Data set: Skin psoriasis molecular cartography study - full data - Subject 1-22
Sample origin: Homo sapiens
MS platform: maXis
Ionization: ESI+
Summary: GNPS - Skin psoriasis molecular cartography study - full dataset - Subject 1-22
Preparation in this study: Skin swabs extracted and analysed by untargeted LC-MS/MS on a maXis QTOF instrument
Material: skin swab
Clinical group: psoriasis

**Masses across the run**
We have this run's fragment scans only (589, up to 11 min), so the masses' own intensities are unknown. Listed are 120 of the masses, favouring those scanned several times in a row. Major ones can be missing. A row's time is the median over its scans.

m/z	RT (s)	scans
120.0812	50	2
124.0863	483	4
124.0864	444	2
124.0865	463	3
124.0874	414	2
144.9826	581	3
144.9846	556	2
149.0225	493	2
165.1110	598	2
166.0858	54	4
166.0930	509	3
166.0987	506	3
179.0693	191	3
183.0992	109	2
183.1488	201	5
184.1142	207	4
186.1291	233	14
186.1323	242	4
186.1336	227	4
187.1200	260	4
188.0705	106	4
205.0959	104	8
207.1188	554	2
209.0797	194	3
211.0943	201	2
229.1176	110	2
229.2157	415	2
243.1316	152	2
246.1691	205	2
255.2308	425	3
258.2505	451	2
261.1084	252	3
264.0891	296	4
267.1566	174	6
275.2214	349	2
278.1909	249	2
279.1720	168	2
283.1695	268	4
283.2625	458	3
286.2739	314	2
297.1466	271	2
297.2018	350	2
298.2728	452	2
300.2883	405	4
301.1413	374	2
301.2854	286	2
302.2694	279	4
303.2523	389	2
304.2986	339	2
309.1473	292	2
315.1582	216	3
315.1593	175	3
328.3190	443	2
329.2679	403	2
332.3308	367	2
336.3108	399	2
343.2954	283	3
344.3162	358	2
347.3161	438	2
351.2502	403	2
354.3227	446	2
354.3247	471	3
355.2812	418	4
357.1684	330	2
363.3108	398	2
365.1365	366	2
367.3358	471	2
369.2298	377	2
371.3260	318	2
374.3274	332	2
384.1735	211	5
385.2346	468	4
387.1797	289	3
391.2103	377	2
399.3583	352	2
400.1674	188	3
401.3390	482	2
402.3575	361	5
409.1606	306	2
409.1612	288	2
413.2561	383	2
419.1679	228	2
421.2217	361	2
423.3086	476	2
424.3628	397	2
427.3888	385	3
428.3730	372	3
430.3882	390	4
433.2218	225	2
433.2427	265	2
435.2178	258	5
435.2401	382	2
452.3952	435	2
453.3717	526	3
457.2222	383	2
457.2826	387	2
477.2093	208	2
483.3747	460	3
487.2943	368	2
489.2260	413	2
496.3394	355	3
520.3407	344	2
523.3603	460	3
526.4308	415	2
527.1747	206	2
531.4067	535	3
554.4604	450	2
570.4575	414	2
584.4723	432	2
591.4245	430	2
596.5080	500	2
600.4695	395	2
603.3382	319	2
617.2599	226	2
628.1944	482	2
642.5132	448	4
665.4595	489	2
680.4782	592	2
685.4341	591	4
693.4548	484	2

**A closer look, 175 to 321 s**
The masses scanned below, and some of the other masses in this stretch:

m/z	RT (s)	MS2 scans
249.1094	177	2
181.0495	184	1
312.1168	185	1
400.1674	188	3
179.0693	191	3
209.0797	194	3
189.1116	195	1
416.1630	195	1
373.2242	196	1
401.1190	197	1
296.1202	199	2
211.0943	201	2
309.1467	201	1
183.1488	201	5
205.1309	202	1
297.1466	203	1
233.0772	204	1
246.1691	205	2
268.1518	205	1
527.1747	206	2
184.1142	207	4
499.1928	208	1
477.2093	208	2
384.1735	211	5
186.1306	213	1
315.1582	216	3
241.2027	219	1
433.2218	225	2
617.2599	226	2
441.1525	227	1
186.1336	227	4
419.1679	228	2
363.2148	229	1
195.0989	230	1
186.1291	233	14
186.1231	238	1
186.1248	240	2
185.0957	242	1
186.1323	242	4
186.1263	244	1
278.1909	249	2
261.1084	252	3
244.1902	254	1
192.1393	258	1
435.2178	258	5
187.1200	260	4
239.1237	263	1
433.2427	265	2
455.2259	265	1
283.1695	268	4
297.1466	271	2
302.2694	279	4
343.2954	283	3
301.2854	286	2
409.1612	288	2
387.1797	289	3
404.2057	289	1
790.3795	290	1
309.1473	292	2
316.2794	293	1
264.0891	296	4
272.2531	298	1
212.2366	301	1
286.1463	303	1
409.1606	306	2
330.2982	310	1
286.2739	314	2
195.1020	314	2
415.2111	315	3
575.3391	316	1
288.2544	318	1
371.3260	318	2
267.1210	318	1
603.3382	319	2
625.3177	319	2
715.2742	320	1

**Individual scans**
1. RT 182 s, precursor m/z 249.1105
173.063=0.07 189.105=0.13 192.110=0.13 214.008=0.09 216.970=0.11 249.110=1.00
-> Tentative composition C14H17O4+. This scan alone may not settle the call.

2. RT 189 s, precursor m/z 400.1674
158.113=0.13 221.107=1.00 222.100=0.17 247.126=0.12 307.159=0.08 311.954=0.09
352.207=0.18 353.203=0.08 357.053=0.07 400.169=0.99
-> Likely Quetiapine Sulfoxide, [O-][S+]1c2ccccc2N=C(N2CCN(CCOCCO)CC2)c2ccccc21 (C21H25N3O3S, [M+H]+). Likely class: Benzothiazepines.
Annotated peaks:
  m/z 221.107 C15H13N2+
  m/z 222.100 C11H14N2O3+•
  m/z 247.126 C14H19N2S+
  m/z 400.169 precursor
Chance of each structure for C21H25N3O3S [M+H]+:
  Quetiapine Sulfoxide, [O-][S+]1c2ccccc2N=C(N2CCN(CCOCCO)CC2)c2ccccc21 0.85
  none of these 0.15

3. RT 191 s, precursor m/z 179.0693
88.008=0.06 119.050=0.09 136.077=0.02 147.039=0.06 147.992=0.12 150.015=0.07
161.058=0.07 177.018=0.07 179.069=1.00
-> C10H11O3+; most likely C10H10O3 as [M+H]+. No structure assigned.

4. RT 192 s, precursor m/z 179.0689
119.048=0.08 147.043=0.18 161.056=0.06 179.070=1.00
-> C10H11O3+; most likely C10H10O3 as [M+H]+. No structure assigned. This scan alone may not settle the call.
Annotated peaks:
  m/z 147.043 C9H7O2+ loss of CH4O
  m/z 179.070 precursor
Chance of each structure for C10H10O3 [M+H]+:
  Coniferyl aldehyde, COc1cc(C=CC=O)ccc1O 0.27
  3-(2-hydroxy-3-methoxyphenyl)prop-2-enal, COc1cccc(C=CC=O)c1O 0.09
  3-(3-hydroxy-4-methoxyphenyl)prop-2-enal, COc1ccc(C=CC=O)cc1O 0.08
  none of these 0.56

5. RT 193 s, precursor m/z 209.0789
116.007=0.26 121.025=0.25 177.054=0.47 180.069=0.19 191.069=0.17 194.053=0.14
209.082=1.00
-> The ion is C11H13O4+. This scan alone may not settle the call.

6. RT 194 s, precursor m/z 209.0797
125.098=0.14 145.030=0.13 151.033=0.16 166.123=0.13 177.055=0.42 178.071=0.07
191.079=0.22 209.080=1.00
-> Tentatively Methyl ferulate, COC(=O)C=Cc1ccc(O)c(OC)c1 (C11H12O4, [M+H]+).

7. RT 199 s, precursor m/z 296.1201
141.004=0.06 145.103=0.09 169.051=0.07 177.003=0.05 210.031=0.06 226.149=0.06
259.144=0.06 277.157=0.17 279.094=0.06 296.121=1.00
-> The ion is C17H18N3S+. This scan alone may not settle the call.

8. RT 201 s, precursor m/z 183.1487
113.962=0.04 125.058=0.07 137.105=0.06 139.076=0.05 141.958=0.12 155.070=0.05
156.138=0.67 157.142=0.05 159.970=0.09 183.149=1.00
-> C10H19N2O+; most likely C10H18N2O as [M+H]+. No structure assigned. This scan alone may not settle the call.
Annotated peaks:
  m/z 156.138 C9H18NO+ loss of HCN
  m/z 183.149 precursor

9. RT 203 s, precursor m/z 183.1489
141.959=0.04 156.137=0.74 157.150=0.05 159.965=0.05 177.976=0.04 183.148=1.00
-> C10H19N2O+; most likely C10H18N2O as [M+H]+. No structure assigned.
Annotated peaks:
  m/z 156.137 C9H18NO+ loss of HCN
  m/z 183.148 precursor

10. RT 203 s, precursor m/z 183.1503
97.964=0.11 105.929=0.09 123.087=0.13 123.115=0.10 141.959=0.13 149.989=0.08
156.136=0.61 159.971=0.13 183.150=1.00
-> Tentative composition C10H19N2O+. This scan alone may not settle the call.

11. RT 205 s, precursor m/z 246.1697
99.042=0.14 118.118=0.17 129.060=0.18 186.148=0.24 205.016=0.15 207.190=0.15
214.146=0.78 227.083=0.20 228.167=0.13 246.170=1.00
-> Tentative composition C12H24NO4+. This scan alone may not settle the call.

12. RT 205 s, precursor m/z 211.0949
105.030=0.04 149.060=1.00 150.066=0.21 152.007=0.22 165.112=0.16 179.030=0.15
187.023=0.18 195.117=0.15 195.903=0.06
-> The ion is C11H15O4+. This scan alone may not settle the call.

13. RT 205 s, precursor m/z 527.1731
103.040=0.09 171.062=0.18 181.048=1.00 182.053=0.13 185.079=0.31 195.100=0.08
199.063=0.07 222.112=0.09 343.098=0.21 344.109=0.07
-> C24H31O13+; most likely C24H30O13 as [M+H]+. No structure assigned. This scan alone may not settle the call.
Annotated peaks:
  m/z 181.048 C9H9O4+
  m/z 195.100 C11H15O3+
Chance of each structure for C24H30O13 [M+H]+:
  COc1cc(C(=O)OCC2OC(Oc3cc(OC)c(OC)c(OC)c3)C(O)C(O)C2O)cc(OC)c1O 0.15
  none of these 0.85

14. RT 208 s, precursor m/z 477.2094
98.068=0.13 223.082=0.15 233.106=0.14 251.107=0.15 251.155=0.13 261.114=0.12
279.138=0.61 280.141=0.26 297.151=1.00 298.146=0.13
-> The ion is C25H33O9+. This scan alone may not settle the call.

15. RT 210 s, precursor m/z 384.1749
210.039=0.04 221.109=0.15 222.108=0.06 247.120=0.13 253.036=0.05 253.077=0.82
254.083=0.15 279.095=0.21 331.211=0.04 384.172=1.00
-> The ion is C21H26N3O2S+. This scan alone may not settle the call.

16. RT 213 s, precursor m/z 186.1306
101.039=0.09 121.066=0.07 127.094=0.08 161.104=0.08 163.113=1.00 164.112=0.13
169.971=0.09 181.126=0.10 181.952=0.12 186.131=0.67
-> Unassigned.

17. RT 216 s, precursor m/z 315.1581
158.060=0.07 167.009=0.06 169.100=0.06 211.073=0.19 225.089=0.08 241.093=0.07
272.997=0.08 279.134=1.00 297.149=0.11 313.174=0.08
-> Tentative composition C19H23O4+.

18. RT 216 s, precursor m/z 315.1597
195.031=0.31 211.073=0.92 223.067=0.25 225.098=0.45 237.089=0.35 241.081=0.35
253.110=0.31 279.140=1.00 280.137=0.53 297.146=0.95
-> The ion is C19H23O4+. Some main peaks are unassigned, so the spectrum may be mixed.

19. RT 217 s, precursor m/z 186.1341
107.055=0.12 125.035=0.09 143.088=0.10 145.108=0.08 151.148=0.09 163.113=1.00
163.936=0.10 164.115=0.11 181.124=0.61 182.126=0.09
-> Not annotated.

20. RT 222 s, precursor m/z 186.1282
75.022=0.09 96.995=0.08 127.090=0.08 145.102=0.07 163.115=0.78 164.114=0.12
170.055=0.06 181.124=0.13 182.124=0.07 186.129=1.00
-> Low-mass fragments fit 145.102 C11H13+.

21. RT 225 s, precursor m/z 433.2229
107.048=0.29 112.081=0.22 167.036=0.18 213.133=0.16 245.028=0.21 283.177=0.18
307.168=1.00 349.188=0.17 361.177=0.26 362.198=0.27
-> Tentative composition C24H33O7+. This scan alone may not settle the call. Some main peaks are unassigned, so the spectrum may be mixed.

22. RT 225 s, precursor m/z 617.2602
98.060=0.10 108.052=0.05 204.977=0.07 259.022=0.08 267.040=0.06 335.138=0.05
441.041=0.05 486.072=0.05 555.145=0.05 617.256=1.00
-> Tentative composition C30H42NaO12+. This scan alone may not settle the call.

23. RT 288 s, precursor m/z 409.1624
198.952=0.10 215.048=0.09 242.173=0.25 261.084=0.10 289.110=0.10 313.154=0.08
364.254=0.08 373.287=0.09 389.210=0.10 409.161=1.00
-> Tentative composition C22H26NaO6+. Another ion of the same compound would help confirm this.

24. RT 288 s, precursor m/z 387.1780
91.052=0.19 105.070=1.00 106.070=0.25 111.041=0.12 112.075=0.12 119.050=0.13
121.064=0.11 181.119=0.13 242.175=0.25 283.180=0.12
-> C22H27O6+; most likely C22H26O6 as [M+H]+. No structure assigned. This scan alone may not settle the call.
Annotated peaks:
  m/z 105.070 C8H9+
  m/z 119.050 C8H7O+
  m/z 121.064 C8H9O+
Chance of each structure for C22H26O6 [M+H]+:
  Cc1ccc(C2OC3COC(c4ccc(C)cc4)OC3C(C(O)CO)O2)cc1 0.42
  Cc1ccccc1C1OC2COC(c3ccccc3C)OC2C(C(O)CO)O1 0.06
  Cc1ccc(C2OCC(C3OC(c4ccc(C)cc4)OC3C(O)CO)O2)cc1 0.03
  Cc1ccc(C2OCC(C(O)C(O)C3COC(c4ccc(C)cc4)O3)O2)cc1 0.03
  none of these 0.46

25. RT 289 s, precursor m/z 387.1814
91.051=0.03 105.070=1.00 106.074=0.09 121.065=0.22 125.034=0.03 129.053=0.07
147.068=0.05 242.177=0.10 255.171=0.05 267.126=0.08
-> C22H27O6+; most likely C22H26O6 as [M+H]+. No structure assigned. This scan alone may not settle the call.
Annotated peaks:
  m/z 105.070 C8H9+
  m/z 121.065 C8H9O+
Chance of each structure for C22H26O6 [M+H]+:
  Cc1ccc(C2OC3COC(c4ccc(C)cc4)OC3C(C(O)CO)O2)cc1 0.42
  Cc1ccccc1C1OC2COC(c3ccccc3C)OC2C(C(O)CO)O1 0.06
  Cc1ccc(C2OCC(C3OC(c4ccc(C)cc4)OC3C(O)CO)O2)cc1 0.03
  Cc1ccc(C2OCC(C(O)C(O)C3COC(c4ccc(C)cc4)O3)O2)cc1 0.03
  none of these 0.46

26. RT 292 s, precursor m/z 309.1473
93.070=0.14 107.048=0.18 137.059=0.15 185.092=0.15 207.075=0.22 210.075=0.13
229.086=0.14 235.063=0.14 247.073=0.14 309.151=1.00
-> Tentative composition C20H21O3+. This scan alone may not settle the call.

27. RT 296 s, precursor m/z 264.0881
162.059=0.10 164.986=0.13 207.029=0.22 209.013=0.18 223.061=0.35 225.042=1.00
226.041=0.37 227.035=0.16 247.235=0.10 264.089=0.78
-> Likely siloxane background ion.

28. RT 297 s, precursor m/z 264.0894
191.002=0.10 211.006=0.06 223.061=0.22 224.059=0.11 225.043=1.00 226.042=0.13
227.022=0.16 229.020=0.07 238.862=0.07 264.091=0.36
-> Likely siloxane background ion.

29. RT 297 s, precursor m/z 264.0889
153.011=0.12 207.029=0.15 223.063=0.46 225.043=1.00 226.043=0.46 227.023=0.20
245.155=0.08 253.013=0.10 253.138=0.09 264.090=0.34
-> Likely siloxane background ion.

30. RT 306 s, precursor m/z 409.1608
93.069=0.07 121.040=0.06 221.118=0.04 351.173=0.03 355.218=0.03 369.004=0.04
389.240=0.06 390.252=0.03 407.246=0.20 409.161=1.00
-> Tentative composition C22H26NaO6+. This scan alone may not settle the call.

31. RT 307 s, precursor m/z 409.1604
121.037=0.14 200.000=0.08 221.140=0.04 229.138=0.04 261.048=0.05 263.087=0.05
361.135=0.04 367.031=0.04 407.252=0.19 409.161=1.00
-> Tentative composition C22H26NaO6+. This scan alone may not settle the call.

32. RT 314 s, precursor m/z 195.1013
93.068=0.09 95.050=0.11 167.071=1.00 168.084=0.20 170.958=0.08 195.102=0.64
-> C11H15O3+; most likely C11H14O3 as [M+H]+. No structure assigned.
Annotated peaks:
  m/z 95.050 C6H7O+
  m/z 167.071 C9H11O3+ loss of C2H4
  m/z 195.102 precursor
Chance of each structure for C11H14O3 [M+H]+:
  ethyl (1R,5R)-8-oxobicyclo[3.2.1]oct-2-ene-1-carboxylate, CCOC(=O)C12C=CCC(CC1)C2=O 0.14
  CCOC(=O)c1oc(C)c2c1CCC2 0.08
  ethyl 3-hydroxybicyclo[2.2.2]octa-2,5-diene-2-carboxylate, CCOC(=O)C1=C(O)C2C=CC1CC2 0.08
  none of these 0.70

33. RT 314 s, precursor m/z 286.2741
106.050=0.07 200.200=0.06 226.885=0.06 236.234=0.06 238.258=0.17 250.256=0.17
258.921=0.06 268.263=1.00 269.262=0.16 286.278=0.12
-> C17H36NO2+; most likely C17H35NO2 as [M+H]+. No structure assigned. This scan alone may not settle the call.
Annotated peaks:
  m/z 200.200 C12H26NO+ loss of C5H10O
  m/z 268.263 C17H34NO+ loss of H2O

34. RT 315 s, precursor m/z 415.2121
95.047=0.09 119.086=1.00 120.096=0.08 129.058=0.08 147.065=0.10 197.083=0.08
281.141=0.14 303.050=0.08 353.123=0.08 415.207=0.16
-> Tentative composition C24H31O6+.
Annotated peaks:
  m/z 119.086 C9H11+
  m/z 147.065 C6H11O4+
  m/z 415.207 precursor
Chance of each structure:
  CCc1ccc(C2OC3COC(c4ccc(CC)cc4)OC3C(C(O)CO)O2)cc1 as [M+H]+ 0.21
  Schizandrin, COc1cc2c(c(OC)c1OC)-c1c(cc(OC)c(OC)c1OC)CC(C)(O)C(C)C2 as [M+H-H2O]+ 0.12
  Dimethyldibenzylidene sorbitol, Cc1ccc(C2OC3COC(c4ccc(C)c(C)c4)OC3C(C(O)CO)O2)cc1C as [M+H]+ 0.07
  none of these 0.60

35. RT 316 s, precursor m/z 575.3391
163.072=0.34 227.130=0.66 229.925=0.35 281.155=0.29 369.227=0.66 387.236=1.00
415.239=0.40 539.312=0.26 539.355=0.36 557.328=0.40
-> The ion is C29H51O11+. This scan alone may not settle the call. Some main peaks are unassigned, so the spectrum may be mixed.

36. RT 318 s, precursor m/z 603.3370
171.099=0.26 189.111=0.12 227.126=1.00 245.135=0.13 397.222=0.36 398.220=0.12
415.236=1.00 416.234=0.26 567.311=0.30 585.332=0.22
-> Tentative composition C30H51O12+. This scan alone may not settle the call.

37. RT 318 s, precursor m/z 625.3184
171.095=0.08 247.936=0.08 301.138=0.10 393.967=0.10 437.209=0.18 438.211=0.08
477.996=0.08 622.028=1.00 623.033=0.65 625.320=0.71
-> Tentative composition C30H50NaO12+. This scan alone may not settle the call. Some main peaks are unassigned, so the spectrum may be mixed.

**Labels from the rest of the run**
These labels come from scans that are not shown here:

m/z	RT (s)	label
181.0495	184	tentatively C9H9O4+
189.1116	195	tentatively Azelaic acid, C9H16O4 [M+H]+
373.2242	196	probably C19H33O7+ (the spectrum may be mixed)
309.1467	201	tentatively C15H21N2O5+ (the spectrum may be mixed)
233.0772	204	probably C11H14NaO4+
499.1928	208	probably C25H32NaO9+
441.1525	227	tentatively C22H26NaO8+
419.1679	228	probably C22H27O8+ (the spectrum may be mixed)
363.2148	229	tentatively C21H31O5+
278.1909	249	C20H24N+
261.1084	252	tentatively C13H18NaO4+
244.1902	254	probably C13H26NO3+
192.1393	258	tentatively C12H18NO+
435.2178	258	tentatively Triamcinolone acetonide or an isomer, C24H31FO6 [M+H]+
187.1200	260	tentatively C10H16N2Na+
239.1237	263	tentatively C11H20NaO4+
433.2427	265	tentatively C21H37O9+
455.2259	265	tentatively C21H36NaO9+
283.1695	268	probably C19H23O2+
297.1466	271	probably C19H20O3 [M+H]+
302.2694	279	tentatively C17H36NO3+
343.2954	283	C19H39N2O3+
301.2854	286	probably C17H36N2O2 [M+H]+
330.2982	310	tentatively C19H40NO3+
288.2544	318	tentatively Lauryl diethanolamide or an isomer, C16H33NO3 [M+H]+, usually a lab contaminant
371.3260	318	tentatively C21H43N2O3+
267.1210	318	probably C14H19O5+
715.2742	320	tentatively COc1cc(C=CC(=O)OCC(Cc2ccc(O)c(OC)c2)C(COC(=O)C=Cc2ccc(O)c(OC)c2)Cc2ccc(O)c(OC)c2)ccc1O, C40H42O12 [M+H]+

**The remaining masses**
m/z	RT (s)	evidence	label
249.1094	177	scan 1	tentatively C14H17O4+
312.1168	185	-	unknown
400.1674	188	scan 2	likely Quetiapine Sulfoxide, C21H25N3O3S [M+H]+
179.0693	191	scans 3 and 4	probably C10H10O3 [M+H]+
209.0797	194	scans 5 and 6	tentatively Methyl ferulate, C11H12O4 [M+H]+
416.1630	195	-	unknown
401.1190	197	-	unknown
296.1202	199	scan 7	probably C17H18N3S+
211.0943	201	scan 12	probably C11H15O4+
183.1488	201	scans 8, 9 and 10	probably C10H18N2O [M+H]+
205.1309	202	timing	probably [M+Na]+ of the molecule that gives 183.1488 (C10H18N2O)
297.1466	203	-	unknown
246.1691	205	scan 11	tentatively C12H24NO4+
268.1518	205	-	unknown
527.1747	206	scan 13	probably C24H30O13 [M+H]+
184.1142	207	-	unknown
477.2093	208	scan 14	probably C25H33O9+
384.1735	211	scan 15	probably C21H26N3O2S+
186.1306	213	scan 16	unknown
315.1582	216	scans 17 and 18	tentatively C19H23O4+
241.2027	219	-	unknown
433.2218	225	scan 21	tentatively C24H33O7+ (the spectrum may be mixed)
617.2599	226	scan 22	tentatively C30H42NaO12+
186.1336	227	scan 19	unknown
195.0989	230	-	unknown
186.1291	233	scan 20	unknown
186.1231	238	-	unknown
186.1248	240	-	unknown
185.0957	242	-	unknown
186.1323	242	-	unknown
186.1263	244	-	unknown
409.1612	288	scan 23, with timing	probably [M+Na]+ of the molecule that gives 387.1797 (C22H26O6)
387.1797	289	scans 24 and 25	probably C22H26O6 [M+H]+
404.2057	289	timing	probably [M+NH4]+ of the molecule that gives 387.1797 (C22H26O6)
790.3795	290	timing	probably [2M+NH4]+ of the molecule that gives 387.1797 (C22H26O6)
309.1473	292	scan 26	tentatively C20H21O3+
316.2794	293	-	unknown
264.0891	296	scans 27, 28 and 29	probably a siloxane background ion
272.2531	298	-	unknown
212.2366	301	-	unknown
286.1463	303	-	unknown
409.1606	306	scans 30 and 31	tentatively C22H26NaO6+
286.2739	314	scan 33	probably C17H35NO2 [M+H]+
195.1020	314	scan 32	probably C11H14O3 [M+H]+
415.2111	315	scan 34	tentatively C24H31O6+
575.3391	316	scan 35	probably C29H51O11+ (the spectrum may be mixed)
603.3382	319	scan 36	tentatively C30H51O12+
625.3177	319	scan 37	tentatively C30H50NaO12+ (the spectrum may be mixed)

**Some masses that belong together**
- At 201 s, 2 masses probably come from one molecule, C10H18N2O: 183.1488 [M+H]+ and 205.1309 [M+Na]+.
- At 289 s, 4 masses probably come from one molecule, C22H26O6: 387.1797 [M+H]+, 409.1612 [M+Na]+, 404.2057 [M+NH4]+ and 790.3795 [2M+NH4]+.